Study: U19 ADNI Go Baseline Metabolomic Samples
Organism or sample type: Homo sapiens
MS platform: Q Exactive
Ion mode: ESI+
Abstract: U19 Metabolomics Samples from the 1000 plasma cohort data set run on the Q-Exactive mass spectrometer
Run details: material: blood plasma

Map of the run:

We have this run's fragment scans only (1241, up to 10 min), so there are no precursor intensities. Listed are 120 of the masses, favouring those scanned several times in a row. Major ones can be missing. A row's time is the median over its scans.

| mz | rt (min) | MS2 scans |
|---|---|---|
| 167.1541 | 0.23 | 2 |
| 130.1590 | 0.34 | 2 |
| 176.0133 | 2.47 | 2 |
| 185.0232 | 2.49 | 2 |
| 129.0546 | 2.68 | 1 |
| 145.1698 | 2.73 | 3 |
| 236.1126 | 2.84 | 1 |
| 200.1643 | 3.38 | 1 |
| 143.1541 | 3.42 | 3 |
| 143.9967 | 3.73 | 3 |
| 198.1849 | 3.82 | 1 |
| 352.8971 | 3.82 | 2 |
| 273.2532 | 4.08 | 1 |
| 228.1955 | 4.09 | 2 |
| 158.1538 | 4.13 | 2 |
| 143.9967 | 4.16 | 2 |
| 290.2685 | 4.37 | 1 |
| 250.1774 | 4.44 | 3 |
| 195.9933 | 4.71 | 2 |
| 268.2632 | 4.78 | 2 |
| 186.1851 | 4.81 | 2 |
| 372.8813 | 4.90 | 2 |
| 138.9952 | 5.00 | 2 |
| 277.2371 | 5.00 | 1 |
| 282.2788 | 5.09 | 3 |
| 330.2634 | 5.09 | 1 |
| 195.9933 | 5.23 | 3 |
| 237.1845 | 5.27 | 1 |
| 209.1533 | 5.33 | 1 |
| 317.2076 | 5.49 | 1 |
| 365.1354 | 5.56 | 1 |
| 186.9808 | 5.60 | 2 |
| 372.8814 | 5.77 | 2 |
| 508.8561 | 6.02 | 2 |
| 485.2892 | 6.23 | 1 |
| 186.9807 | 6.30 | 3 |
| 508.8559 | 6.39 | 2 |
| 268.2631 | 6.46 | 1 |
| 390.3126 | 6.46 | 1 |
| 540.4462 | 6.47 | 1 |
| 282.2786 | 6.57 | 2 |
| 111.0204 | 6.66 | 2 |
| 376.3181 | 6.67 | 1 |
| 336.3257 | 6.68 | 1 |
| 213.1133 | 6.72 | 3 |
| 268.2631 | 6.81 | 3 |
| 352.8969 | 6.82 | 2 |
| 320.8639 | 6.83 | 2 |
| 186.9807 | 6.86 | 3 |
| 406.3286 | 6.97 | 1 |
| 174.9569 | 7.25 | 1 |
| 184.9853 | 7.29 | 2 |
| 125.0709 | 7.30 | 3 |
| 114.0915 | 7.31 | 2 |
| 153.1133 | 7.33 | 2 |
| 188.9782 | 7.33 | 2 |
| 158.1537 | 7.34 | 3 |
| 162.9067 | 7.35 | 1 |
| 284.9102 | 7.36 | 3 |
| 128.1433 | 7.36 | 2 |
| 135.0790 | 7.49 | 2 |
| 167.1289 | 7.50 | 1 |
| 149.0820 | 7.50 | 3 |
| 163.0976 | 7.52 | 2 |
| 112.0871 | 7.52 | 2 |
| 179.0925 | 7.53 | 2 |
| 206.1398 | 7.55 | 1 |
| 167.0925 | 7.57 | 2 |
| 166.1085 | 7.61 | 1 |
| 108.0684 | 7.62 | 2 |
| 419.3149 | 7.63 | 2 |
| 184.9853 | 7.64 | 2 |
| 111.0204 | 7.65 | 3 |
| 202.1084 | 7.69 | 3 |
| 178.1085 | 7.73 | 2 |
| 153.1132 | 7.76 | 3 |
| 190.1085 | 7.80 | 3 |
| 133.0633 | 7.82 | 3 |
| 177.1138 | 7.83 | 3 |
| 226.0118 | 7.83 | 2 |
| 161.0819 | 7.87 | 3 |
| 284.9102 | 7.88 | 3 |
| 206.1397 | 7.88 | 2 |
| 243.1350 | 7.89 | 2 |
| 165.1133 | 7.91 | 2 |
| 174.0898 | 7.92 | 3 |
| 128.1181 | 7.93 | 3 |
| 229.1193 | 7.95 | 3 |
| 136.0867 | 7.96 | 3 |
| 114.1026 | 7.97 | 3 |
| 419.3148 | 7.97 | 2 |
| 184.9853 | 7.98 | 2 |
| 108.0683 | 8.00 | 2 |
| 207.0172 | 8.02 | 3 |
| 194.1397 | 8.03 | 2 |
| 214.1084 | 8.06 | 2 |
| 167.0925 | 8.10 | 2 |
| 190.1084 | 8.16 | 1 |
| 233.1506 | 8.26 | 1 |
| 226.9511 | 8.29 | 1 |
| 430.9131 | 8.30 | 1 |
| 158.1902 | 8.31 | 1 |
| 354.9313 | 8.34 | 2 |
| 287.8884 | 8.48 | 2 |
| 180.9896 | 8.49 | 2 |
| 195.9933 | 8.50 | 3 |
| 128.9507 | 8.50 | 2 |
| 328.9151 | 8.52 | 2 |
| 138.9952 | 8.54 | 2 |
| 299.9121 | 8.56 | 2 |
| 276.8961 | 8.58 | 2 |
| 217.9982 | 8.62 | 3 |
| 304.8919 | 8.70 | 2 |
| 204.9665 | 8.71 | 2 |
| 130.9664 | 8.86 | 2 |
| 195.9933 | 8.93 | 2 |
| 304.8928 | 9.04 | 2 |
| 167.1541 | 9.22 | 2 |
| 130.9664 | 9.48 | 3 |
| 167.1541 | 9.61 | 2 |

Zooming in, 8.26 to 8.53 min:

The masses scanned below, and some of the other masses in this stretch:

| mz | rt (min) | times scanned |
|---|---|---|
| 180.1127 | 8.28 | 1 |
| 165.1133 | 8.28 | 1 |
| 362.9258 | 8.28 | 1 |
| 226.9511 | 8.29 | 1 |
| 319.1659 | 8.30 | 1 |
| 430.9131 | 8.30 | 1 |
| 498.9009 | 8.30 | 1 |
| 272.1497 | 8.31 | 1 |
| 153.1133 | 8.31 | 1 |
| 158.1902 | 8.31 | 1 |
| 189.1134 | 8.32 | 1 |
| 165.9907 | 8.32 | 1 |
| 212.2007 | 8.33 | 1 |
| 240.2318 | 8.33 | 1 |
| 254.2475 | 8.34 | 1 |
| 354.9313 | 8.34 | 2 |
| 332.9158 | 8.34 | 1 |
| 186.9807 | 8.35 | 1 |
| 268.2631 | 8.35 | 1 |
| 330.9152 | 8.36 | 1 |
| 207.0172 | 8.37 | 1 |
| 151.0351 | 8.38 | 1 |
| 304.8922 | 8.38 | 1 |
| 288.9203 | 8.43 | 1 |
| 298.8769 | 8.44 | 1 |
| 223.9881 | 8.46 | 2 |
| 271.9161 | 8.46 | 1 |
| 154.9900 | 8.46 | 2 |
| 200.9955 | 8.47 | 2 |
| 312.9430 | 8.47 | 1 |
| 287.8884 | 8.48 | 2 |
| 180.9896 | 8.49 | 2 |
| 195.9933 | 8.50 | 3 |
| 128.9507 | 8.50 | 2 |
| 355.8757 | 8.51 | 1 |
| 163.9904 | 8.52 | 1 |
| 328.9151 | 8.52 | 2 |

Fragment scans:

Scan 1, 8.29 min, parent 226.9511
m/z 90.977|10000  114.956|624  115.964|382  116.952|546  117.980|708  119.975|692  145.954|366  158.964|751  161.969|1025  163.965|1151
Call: Reads as salt cluster ion.

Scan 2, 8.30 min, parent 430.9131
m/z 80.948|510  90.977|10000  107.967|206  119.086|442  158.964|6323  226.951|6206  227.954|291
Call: Reads as salt cluster ion.

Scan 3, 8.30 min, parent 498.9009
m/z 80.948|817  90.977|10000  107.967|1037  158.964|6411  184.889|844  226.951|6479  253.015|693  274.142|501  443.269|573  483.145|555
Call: Reads as salt cluster ion.

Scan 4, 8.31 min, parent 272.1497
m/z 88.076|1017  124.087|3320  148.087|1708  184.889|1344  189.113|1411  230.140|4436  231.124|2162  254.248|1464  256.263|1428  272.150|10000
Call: Tentative composition C14H18N5O+. Another ion of the same compound would help confirm this.
Peaks:
- 88.076 C4H10NO+
- 124.087 C6H10N3+
- 148.087 C8H10N3+
- 189.113 C10H13N4+ (loss of C4H5NO)
- 230.140 C12H16N5+ (loss of C2H2O)
- 231.124 C12H15N4O+ (loss of C2H3N)
- 272.150 precursor

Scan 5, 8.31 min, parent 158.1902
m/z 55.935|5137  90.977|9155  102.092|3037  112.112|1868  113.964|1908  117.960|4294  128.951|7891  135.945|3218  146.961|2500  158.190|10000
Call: Likely formula C10H23N ([M+H]+, ion C10H24N+). Some main peaks are unassigned, so the spectrum may be mixed.

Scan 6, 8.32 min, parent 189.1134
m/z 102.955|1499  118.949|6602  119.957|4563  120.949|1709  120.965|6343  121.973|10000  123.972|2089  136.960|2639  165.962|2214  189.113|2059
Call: Reads as inorganic or metal-containing ion. A better scan would help confirm this.

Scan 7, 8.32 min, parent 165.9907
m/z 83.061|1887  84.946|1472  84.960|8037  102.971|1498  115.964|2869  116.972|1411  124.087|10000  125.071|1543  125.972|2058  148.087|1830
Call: Reads as inorganic or metal-containing ion. A better scan would help confirm this.

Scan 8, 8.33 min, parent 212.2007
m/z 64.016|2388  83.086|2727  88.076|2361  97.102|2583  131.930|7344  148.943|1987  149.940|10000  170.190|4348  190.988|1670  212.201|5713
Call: Tentative composition C13H26NO+. Some main peaks are unassigned, so the spectrum may be mixed.

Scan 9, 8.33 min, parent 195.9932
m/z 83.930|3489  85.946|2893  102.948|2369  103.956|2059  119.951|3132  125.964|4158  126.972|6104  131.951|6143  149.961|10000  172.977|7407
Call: Reads as inorganic or metal-containing ion.

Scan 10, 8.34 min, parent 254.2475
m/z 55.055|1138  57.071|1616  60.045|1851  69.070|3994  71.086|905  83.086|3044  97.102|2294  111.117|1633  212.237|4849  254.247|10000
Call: Likely formula C16H31NO ([M+H]+, ion C16H32NO+).
Peaks:
- 55.055 C4H7+
- 57.071 C4H9+
- 60.045 C2H6NO+
- 69.070 C5H9+
- 71.086 C5H11+
- 83.086 C6H11+
- 97.102 C7H13+
- 111.117 C8H15+
- 212.237 C14H30N+ (loss of C2H2O)
- 254.247 precursor

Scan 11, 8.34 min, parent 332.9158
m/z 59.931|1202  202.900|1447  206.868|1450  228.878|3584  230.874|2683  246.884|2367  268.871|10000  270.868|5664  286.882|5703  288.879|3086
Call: Reads as inorganic or metal-containing ion.

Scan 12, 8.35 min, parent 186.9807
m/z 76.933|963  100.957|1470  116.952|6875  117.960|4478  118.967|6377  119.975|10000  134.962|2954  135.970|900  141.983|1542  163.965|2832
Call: Reads as inorganic or metal-containing ion.

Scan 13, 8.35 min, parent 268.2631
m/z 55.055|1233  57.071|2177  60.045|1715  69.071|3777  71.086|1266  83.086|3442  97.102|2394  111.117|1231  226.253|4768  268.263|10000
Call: Tentative composition C17H34NO+.
Peaks:
- 55.055 C4H7+
- 57.071 C4H9+
- 60.045 C2H6NO+
- 69.071 C5H9+
- 71.086 C5H11+
- 83.086 C6H11+
- 97.102 C7H13+
- 111.117 C8H15+
- 226.253 C15H32N+ (loss of C2H2O)
- 268.263 precursor

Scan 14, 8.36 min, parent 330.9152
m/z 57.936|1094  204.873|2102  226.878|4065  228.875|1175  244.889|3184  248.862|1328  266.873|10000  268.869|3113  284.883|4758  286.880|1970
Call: Reads as inorganic or metal-containing ion.

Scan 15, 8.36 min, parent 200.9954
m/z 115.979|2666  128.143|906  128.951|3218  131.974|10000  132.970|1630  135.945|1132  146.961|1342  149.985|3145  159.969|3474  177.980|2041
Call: Reads as inorganic or metal-containing ion.

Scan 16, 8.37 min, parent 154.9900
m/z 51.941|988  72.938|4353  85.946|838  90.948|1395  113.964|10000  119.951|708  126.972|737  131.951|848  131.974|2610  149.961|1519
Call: Reads as inorganic or metal-containing ion.

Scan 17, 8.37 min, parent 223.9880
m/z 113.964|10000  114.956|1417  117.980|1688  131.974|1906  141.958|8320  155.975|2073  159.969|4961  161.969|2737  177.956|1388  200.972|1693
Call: Reads as inorganic or metal-containing ion.

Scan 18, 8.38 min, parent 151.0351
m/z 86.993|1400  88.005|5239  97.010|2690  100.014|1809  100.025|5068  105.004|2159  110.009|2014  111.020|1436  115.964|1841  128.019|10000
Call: Likely magnesium adduct ion: MgC5H7N2O2+. A better scan would help confirm this.

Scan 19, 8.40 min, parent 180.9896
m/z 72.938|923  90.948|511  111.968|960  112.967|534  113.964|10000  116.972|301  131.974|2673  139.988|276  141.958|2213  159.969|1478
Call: Reads as inorganic or metal-containing ion.

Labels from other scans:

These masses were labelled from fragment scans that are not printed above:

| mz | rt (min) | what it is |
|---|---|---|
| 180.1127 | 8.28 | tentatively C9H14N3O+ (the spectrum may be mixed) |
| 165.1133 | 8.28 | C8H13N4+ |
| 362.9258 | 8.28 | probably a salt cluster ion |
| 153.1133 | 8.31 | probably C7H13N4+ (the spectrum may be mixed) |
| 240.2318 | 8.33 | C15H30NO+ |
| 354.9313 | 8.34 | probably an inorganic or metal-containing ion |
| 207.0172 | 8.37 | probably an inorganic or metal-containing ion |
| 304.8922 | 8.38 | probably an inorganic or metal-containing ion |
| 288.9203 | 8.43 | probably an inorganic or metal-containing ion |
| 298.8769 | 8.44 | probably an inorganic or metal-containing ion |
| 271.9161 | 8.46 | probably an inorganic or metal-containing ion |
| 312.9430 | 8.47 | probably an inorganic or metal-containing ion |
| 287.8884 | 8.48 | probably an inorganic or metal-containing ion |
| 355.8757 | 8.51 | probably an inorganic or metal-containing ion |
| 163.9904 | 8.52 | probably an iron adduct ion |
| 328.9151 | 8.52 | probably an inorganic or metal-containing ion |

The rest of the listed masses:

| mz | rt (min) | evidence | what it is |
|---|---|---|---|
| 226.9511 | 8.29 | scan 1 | probably a salt cluster ion |
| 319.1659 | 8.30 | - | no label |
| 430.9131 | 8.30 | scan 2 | probably a salt cluster ion |
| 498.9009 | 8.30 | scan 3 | probably a salt cluster ion |
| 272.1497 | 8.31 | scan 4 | tentatively C14H18N5O+ |
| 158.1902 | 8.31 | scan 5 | probably C10H23N [M+H]+ (the spectrum may be mixed) |
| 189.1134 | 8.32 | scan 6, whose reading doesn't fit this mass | no label |
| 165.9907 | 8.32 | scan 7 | probably an inorganic or metal-containing ion |
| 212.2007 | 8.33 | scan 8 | tentatively C13H26NO+ (the spectrum may be mixed) |
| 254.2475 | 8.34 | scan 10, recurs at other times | probably C16H31NO [M+H]+ (perhaps background, or a peak's tail) |
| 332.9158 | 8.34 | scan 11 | probably an inorganic or metal-containing ion |
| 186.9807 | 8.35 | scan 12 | probably an inorganic or metal-containing ion |
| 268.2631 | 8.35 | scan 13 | tentatively C17H34NO+ |
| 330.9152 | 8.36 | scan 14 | probably an inorganic or metal-containing ion |
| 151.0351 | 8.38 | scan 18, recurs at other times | probably a magnesium adduct ion (perhaps background, or a peak's tail) |
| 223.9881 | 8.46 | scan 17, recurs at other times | probably an inorganic or metal-containing ion (perhaps background, or a peak's tail) |
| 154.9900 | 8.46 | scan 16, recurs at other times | probably an inorganic or metal-containing ion (perhaps background, or a peak's tail) |
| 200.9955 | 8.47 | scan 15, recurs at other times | probably an inorganic or metal-containing ion (perhaps background, or a peak's tail) |
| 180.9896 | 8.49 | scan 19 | probably an inorganic or metal-containing ion |
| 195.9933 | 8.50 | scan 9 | probably an inorganic or metal-containing ion |
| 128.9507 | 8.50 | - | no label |